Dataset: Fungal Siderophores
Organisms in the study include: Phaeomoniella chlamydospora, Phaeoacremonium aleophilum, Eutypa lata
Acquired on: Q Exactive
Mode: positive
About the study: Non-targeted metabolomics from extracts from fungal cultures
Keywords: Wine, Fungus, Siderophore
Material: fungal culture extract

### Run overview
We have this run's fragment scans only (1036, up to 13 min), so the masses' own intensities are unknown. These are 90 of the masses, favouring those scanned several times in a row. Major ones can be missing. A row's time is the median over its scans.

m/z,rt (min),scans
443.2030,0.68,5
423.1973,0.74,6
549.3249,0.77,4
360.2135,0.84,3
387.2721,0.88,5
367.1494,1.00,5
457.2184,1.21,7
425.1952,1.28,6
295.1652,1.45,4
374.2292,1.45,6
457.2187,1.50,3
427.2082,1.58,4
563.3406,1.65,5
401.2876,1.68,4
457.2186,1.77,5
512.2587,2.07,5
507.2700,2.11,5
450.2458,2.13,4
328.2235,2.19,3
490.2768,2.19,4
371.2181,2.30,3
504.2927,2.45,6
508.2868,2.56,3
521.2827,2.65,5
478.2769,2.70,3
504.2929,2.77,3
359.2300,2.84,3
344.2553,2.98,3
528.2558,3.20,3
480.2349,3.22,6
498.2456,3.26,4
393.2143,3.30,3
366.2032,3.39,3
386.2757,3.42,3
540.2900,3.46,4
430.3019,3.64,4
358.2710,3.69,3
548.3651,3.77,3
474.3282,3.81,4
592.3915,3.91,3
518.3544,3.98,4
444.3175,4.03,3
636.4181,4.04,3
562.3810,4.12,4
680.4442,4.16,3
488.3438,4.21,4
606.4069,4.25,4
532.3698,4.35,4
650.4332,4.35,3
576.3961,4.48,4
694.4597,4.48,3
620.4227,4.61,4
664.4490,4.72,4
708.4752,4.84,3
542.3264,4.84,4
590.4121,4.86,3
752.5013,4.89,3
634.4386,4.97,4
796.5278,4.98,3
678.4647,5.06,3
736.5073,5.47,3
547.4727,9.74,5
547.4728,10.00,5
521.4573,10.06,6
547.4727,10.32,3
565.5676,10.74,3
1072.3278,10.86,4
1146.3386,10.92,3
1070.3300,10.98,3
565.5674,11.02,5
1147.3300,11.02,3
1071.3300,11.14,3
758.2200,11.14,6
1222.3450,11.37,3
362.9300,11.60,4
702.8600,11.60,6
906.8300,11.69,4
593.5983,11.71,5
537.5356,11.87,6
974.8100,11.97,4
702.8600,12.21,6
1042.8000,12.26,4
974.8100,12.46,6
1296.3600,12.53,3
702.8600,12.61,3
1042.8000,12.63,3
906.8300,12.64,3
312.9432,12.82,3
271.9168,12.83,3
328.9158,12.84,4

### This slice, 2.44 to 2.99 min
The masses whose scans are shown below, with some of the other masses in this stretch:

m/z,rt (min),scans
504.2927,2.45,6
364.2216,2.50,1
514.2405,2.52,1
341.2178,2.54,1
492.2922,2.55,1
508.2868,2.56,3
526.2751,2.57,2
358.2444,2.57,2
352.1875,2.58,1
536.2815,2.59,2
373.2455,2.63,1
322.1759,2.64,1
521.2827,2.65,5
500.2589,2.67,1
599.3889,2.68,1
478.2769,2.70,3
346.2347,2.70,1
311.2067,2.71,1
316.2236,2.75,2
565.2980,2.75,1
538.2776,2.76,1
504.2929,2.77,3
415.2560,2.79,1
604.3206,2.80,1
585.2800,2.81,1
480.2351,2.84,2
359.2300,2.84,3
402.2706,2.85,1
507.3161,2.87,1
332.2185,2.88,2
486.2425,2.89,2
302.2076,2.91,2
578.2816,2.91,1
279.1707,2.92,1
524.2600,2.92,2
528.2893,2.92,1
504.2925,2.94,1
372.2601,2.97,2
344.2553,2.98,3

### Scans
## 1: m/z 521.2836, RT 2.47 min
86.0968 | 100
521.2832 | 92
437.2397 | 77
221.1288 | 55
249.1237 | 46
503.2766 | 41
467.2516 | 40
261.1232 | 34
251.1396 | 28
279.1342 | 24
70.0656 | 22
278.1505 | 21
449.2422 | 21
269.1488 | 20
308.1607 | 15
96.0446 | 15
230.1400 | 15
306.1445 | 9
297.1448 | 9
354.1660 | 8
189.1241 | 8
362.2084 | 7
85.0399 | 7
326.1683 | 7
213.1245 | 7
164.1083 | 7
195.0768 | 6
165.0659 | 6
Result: Ranked ion formulas (unconfirmed): C25H42N2NaO8+, score 0.75. The first would be C25H42N2O8 as [M+Na]+. Under C25H42N2NaO8+: peaks explained: 297.1448 C14H21N2O5+, 279.1342 C14H19N2O4+, 261.1232 C14H17N2O3+, 251.1396 C13H19N2O3+, 249.1237 C13H17N2O3+, 230.1400 C11H20NO4+, 221.1288 C12H17N2O2+, 195.0768 C9H11N2O3+, 189.1241 C8H17N2O3+, 165.0659 C8H9N2O2+, 164.1083 C10H14NO+, 96.0446 C5H6NO+, 86.0968 C5H12N+, 85.0399 C3H5N2O+, 70.0656 C4H8N+. Losses from the precursor: 3 H2O to 467.2516.

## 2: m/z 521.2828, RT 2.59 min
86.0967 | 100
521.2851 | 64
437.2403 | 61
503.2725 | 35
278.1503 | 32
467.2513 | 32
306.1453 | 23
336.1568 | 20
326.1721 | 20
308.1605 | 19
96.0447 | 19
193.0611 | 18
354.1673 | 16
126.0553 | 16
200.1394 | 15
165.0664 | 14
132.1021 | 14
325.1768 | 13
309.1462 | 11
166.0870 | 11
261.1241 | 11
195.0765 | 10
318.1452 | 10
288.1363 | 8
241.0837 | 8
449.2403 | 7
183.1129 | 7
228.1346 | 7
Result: Ranked ion formulas (unconfirmed): C25H42N2NaO8+, score 0.12. Losses from the precursor: H2O to 503.2725, 3 H2O to 467.2513. Fragments with one fitting formula: 166.0870 C9H12NO2+, 132.1021 C6H14NO2+, 126.0553 C6H8NO2+, 96.0447 C5H6NO+, 86.0967 C5H12N+.

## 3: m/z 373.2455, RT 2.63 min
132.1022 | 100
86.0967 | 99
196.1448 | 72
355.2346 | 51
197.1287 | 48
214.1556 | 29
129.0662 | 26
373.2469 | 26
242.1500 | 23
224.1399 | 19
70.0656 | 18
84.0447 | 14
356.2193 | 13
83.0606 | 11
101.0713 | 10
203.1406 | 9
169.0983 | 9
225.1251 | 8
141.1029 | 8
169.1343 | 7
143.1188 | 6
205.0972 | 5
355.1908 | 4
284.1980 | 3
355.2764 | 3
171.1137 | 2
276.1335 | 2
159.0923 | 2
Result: C17H33N4O5+; most likely C17H32N4O5 as [M+H]+. No structure assigned. (p = 0.98).
Possible structures for C17H32N4O5 [M+H]+ (probability): Gln-Ile-Leu, CCC(C)C(NC(=O)C(N)CCC(N)=O)C(=O)NC(CC(C)C)C(=O)O (8%) | Gln-Leu-Ile, CCC(C)C(NC(=O)C(CC(C)C)NC(=O)C(N)CCC(N)=O)C(=O)O (5%) | Gln-Leu-Leu, CC(C)CC(NC(=O)C(CC(C)C)NC(=O)C(N)CCC(N)=O)C(=O)O (5%) | not listed (82%)
Fragment ions: m/z 70.0656 C4H8N+ | m/z 83.0606 C4H7N2+ | m/z 84.0447 C4H6NO+ | m/z 86.0967 C5H12N+ | m/z 101.0713 C4H9N2O+ | m/z 129.0662 C5H9N2O2+ | m/z 132.1022 C6H14NO2+ | m/z 141.1029 C7H13N2O+ | m/z 143.1188 C7H15N2O+ | m/z 169.0983 C8H13N2O2+ | m/z 169.1343 C9H17N2O+ | m/z 196.1448 C10H18N3O+ | m/z 197.1287 C10H17N2O2+ | m/z 205.0972 C11H13N2O2+ | m/z 214.1556 C10H20N3O2+ | m/z 224.1399 C11H18N3O2+ | m/z 242.1500 C11H20N3O3+ | m/z 355.2346 C17H31N4O4+ | m/z 356.2193 C17H30N3O5+ | m/z 373.2469 precursor

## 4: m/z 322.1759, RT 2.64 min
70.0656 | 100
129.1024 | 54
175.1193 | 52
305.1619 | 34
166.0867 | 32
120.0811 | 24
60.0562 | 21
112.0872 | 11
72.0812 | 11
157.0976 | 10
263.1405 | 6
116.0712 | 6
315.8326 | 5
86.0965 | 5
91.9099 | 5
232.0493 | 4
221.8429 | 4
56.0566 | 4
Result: Fragments with one fitting formula: 157.0976 C7H13N2O2+, 129.1024 C6H13N2O+, 120.0811 C8H10N+, 116.0712 C5H10NO2+, 112.0872 C5H10N3+, 72.0812 C4H10N+, 70.0656 C4H8N+.

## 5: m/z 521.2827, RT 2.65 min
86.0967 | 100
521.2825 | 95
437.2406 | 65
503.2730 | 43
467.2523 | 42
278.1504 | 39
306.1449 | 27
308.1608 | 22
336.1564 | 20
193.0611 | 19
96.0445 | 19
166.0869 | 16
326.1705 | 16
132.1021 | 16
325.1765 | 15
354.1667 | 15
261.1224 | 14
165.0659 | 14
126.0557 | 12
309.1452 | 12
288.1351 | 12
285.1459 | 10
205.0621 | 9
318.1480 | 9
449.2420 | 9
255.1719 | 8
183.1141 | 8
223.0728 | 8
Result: Ranked ion formulas (unconfirmed): C25H42N2NaO8+, score 0.10. Losses from the precursor: H2O to 503.2730, 3 H2O to 467.2523. Fragments with one fitting formula: 166.0869 C9H12NO2+, 132.1021 C6H14NO2+, 126.0557 C6H8NO2+, 96.0445 C5H6NO+, 86.0967 C5H12N+.

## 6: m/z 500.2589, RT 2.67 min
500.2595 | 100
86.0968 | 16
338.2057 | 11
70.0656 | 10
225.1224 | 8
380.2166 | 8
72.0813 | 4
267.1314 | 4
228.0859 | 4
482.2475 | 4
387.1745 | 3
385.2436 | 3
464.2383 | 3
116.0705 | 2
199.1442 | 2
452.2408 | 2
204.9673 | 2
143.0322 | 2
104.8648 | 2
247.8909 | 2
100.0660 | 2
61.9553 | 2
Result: Tentative composition C21H39N3NaO9+. (p = 0.81).
Fragment ions: m/z 70.0656 C4H8N+ | m/z 72.0813 C4H10N+ | m/z 86.0968 C5H12N+ | m/z 116.0705 C5H10NO2+ | m/z 143.0322 C4H8NaO4+ | m/z 199.1442 C10H19N2O2+ | m/z 225.1224 C9H18N2NaO3+ | m/z 267.1314 C11H20N2NaO4+ | m/z 338.2057 C15H29N3NaO4+ | m/z 380.2166 C17H31N3NaO5+ | m/z 385.2436 C17H37O9+ | m/z 387.1745 C15H28N2NaO8+ | m/z 482.2475 C21H37N3NaO8+ | m/z 500.2595 precursor

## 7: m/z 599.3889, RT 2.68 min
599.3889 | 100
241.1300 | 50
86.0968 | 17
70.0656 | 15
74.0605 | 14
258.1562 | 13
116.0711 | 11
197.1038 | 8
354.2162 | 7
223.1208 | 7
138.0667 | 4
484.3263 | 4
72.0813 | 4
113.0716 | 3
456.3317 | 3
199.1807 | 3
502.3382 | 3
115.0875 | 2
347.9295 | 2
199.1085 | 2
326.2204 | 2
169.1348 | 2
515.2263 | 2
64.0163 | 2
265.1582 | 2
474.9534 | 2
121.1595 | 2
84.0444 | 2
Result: C27H51N8O7+; most likely C27H50N8O7 as [M+H]+. No structure assigned. (p = 0.98).
Fragment ions: m/z 70.0656 C4H8N+ | m/z 72.0813 C4H10N+ | m/z 74.0605 C3H8NO+ | m/z 86.0968 C5H12N+ | m/z 113.0716 C5H9N2O+ | m/z 115.0875 C5H11N2O+ | m/z 116.0711 C5H10NO2+ | m/z 138.0667 C6H8N3O+ | m/z 197.1038 C8H13N4O2+ | m/z 199.1807 C11H23N2O+ | m/z 223.1208 C12H17NO3+• | m/z 241.1300 C10H17N4O3+ | m/z 258.1562 C10H20N5O3+ | m/z 354.2162 C18H30N2O5+• | m/z 599.3889 precursor

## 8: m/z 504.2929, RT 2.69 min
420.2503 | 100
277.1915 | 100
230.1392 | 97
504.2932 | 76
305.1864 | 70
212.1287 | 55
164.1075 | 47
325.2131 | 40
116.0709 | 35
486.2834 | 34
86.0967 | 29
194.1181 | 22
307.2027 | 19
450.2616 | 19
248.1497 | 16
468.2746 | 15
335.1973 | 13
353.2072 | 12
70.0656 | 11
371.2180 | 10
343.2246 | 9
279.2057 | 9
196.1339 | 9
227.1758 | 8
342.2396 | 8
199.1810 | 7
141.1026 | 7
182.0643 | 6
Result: Tentative composition C23H42N3O9+. (p = 0.68).
Fragment ions: m/z 70.0656 C4H8N+ | m/z 86.0967 C5H12N+ | m/z 116.0709 C5H10NO2+ | m/z 141.1026 C7H13N2O+ | m/z 164.1075 C10H14NO+ | m/z 194.1181 C11H16NO2+ | m/z 196.1339 C11H18NO2+ | m/z 199.1810 C11H23N2O+ | m/z 212.1287 C11H18NO3+ | m/z 227.1758 C12H23N2O2+ | m/z 230.1392 C11H20NO4+ | m/z 248.1497 C11H22NO5+ | m/z 277.1915 C16H25N2O2+ | m/z 307.2027 C17H27N2O3+ | m/z 325.2131 C17H29N2O4+ | m/z 342.2396 C17H32N3O4+ | m/z 343.2246 C17H31N2O5+ | m/z 353.2072 C18H29N2O5+ | m/z 371.2180 C18H31N2O6+ | m/z 420.2503 C22H34N3O5+ | m/z 450.2616 C23H36N3O6+ | m/z 486.2834 C23H40N3O8+ | m/z 504.2932 precursor

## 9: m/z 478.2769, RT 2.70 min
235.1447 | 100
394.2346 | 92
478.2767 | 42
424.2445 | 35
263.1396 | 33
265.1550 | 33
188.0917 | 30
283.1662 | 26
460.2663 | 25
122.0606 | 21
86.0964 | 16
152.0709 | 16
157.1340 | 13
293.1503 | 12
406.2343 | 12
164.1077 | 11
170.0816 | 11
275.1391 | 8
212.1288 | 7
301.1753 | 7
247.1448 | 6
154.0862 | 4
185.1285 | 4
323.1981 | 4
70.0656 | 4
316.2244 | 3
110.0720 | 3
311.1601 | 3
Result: Tentative composition C21H40N3O9+. This ion alone may not settle the call. (p = 0.80).
Fragment ions: m/z 86.0964 C5H12N+ | m/z 122.0606 C7H8NO+ | m/z 152.0709 C8H10NO2+ | m/z 154.0862 C8H12NO2+ | m/z 157.1340 C8H17N2O+ | m/z 164.1077 C10H14NO+ | m/z 170.0816 C8H12NO3+ | m/z 188.0917 C8H14NO4+ | m/z 212.1288 C11H18NO3+ | m/z 235.1447 C13H19N2O2+ | m/z 247.1448 C14H19N2O2+ | m/z 283.1662 C14H23N2O4+ | m/z 394.2346 C20H32N3O5+ | m/z 406.2343 C21H32N3O5+ | m/z 424.2445 C21H34N3O6+ | m/z 460.2663 C21H38N3O8+ | m/z 478.2767 precursor

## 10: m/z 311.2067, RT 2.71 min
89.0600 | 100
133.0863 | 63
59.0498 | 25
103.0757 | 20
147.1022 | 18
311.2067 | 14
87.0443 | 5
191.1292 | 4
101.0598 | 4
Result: C14H31O7+; most likely C14H30O7 as [M+H]+. No structure assigned. (p = 0.99).
Possible structures for C14H30O7 [M+H]+ (probability): CC(O)COC(C)COCCOCCOCCOCCO (in silico) (8%) | CC(CO)OCC(C)OCCOCCOCCOCCO (in silico) (7%) | CC(O)COCCOCCOCCOCCOCC(C)O (in silico) (3%) | not listed (82%)
Fragment ions: m/z 59.0498 C3H7O+ | m/z 87.0443 C4H7O2+ | m/z 89.0600 C4H9O2+ | m/z 103.0757 C5H11O2+ | m/z 133.0863 C6H13O3+ | m/z 147.1022 C7H15O3+ | m/z 311.2067 precursor

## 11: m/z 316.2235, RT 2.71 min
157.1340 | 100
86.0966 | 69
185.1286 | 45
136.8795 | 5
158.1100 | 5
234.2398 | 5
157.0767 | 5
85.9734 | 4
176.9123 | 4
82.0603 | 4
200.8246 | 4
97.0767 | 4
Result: C15H30N3O4+; most likely C15H29N3O4 as [M+H]+. No structure assigned. (p = 0.97).
Possible structures for C15H29N3O4 [M+H]+ (probability): Ala-Ile-Ile, CCC(C)C(NC(=O)C(NC(=O)C(C)N)C(C)CC)C(=O)O (8%) | Ala-Ile-Leu, CCC(C)C(NC(=O)C(C)N)C(=O)NC(CC(C)C)C(=O)O (6%) | Ala-Leu-Ile, CCC(C)C(NC(=O)C(CC(C)C)NC(=O)C(C)N)C(=O)O (5%) | Ala-Leu-Leu, CC(C)CC(NC(=O)C(CC(C)C)NC(=O)C(C)N)C(=O)O (3%) | not listed (78%)
Fragment ions: m/z 86.0966 C5H12N+ | m/z 157.0767 C10H9N2+ | m/z 157.1340 C8H17N2O+ | m/z 185.1286 C9H17N2O2+

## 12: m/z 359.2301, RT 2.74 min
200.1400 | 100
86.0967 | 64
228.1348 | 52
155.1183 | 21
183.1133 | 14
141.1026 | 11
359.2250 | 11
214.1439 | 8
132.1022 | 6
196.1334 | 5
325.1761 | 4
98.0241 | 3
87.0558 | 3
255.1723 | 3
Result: Tentatively Asn-Leu-Ile, CCC(C)C(NC(=O)C(CC(C)C)NC(=O)C(N)CC(N)=O)C(=O)O or a related isomer (C16H30N4O5, [M+H]+). (p = 0.52). Likely class: Polypeptides.
Fragment ions: m/z 86.0967 C5H12N+ | m/z 132.1022 C6H14NO2+ | m/z 141.1026 C7H13N2O+ | m/z 155.1183 C8H15N2O+ | m/z 183.1133 C9H15N2O2+ | m/z 196.1334 C11H18NO2+ | m/z 200.1400 C9H18N3O2+ | m/z 214.1439 C11H20NO3+ | m/z 228.1348 C10H18N3O3+

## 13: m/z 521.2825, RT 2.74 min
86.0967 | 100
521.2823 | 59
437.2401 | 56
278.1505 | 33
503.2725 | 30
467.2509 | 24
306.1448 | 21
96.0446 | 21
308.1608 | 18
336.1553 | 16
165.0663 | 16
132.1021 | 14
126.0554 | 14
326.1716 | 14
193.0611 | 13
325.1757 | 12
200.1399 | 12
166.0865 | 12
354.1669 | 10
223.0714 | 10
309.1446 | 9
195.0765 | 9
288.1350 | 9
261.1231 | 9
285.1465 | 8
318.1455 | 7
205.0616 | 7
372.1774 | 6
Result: Losses from the precursor: H2O to 503.2725, 3 H2O to 467.2509. Fragments with one fitting formula: 132.1021 C6H14NO2+, 126.0554 C6H8NO2+, 96.0446 C5H6NO+, 86.0967 C5H12N+.

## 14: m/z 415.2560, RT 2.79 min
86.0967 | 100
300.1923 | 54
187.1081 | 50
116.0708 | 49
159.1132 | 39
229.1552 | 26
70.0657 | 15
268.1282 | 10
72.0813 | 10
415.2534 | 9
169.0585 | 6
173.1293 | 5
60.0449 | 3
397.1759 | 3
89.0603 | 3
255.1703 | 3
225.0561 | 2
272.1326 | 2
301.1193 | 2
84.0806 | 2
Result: C19H35N4O6+; most likely C19H34N4O6 as [M+H]+. No structure assigned. (p = 1.00).
Fragment ions: m/z 70.0657 C4H8N+ | m/z 72.0813 C4H10N+ | m/z 86.0967 C5H12N+ | m/z 116.0708 C5H10NO2+ | m/z 159.1132 C7H15N2O2+ | m/z 173.1293 C8H17N2O2+ | m/z 187.1081 C8H15N2O3+ | m/z 229.1552 C11H21N2O3+ | m/z 300.1923 C14H26N3O4+ | m/z 415.2534 precursor

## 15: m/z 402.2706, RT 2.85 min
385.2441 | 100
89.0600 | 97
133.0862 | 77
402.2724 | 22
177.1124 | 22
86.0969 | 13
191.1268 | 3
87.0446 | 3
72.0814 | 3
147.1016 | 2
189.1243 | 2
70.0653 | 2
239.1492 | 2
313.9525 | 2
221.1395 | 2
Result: C17H40NO9+; most likely C17H36O9 as [M+NH4]+. No structure assigned. (p = 0.93).
Possible structures for C17H36O9 [M+NH4]+ (probability): COCCOCCOCCOCCOCCOCCOCCOCCO (23%) | OCCOCCOCCOCCCOCCOCCOCCOCCO (in silico) (6%) | OCCOCCOCCCOCCOCCOCCOCCOCCO (in silico) (3%) | not listed (68%)
Fragment ions: m/z 89.0600 C4H9O2+ | m/z 133.0862 C6H13O3+ | m/z 177.1124 C8H17O4+ | m/z 385.2441 C17H37O9+ | m/z 402.2724 precursor

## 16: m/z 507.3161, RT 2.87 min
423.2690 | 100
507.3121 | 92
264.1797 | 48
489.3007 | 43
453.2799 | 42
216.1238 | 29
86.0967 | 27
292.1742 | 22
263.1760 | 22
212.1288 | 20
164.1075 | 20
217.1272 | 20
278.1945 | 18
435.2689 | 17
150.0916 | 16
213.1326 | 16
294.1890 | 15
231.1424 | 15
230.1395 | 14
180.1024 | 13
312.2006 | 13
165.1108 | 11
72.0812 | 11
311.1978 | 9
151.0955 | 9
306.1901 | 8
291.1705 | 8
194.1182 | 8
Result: Fragments with one fitting formula: 164.1075 C10H14NO+, 150.0916 C9H12NO+, 86.0967 C5H12N+, 72.0812 C4H10N+.

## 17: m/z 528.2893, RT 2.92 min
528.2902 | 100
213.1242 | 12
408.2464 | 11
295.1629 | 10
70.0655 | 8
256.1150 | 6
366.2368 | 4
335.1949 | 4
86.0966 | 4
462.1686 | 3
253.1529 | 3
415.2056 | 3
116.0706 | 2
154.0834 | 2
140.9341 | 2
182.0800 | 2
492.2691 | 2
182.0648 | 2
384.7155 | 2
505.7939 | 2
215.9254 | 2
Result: Tentative composition C23H43N3NaO9+. This ion alone may not settle the call. (p = 0.64).
Fragment ions: m/z 70.0655 C4H8N+ | m/z 86.0966 C5H12N+ | m/z 116.0706 C5H10NO2+ | m/z 182.0800 C7H13NNaO3+ | m/z 213.1242 C10H17N2O3+ | m/z 253.1529 C11H22N2NaO3+ | m/z 256.1150 C7H18N3O7+ | m/z 295.1629 C13H24N2NaO4+ | m/z 335.1949 C16H28N2NaO4+ | m/z 366.2368 C17H33N3NaO4+ | m/z 408.2464 C19H35N3NaO5+ | m/z 415.2056 C17H32N2NaO8+ | m/z 528.2902 precursor

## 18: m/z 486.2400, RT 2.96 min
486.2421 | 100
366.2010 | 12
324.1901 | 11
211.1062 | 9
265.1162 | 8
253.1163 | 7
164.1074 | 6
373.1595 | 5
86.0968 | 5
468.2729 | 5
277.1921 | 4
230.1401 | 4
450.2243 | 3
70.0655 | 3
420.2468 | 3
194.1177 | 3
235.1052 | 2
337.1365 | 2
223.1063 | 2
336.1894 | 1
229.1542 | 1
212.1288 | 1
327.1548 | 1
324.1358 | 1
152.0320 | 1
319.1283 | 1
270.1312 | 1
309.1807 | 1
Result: Fragments with one fitting formula: 164.1074 C10H14NO+, 86.0968 C5H12N+, 70.0655 C4H8N+.

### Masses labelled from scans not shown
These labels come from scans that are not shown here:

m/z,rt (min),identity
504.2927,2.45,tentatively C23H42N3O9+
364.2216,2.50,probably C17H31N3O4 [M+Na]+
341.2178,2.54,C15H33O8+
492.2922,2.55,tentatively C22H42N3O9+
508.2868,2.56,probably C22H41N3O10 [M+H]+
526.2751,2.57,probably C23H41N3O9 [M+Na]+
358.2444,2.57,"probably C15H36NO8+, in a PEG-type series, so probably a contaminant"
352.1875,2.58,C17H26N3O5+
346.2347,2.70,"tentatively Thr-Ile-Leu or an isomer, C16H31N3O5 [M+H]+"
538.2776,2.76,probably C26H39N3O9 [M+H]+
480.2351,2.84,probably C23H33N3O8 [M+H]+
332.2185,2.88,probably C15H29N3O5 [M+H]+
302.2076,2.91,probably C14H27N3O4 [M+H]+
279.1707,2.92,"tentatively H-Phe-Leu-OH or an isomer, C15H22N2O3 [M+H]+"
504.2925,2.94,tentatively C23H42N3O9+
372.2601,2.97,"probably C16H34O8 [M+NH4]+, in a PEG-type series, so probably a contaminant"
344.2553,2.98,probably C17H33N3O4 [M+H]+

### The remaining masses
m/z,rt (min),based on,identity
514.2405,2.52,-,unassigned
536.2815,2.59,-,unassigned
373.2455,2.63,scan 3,probably C17H32N4O5 [M+H]+
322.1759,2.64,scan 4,unassigned
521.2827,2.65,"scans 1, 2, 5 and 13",unassigned
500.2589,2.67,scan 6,tentatively C21H39N3NaO9+
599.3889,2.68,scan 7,probably C27H50N8O7 [M+H]+
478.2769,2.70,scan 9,tentatively C21H40N3O9+
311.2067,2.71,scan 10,probably C14H30O7 [M+H]+
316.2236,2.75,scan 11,probably C15H29N3O4 [M+H]+
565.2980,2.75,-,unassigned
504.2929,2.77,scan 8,tentatively C23H42N3O9+
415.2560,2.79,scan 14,probably C19H34N4O6 [M+H]+
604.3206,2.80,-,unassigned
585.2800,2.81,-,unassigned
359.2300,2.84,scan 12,"tentatively Asn-Leu-Ile or an isomer, C16H30N4O5 [M+H]+"
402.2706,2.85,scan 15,"probably C17H36O9 [M+NH4]+, in a PEG-type series, so probably a contaminant"
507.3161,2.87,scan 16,unassigned
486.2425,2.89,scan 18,unassigned
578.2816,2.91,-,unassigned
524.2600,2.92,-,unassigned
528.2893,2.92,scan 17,tentatively C23H43N3NaO9+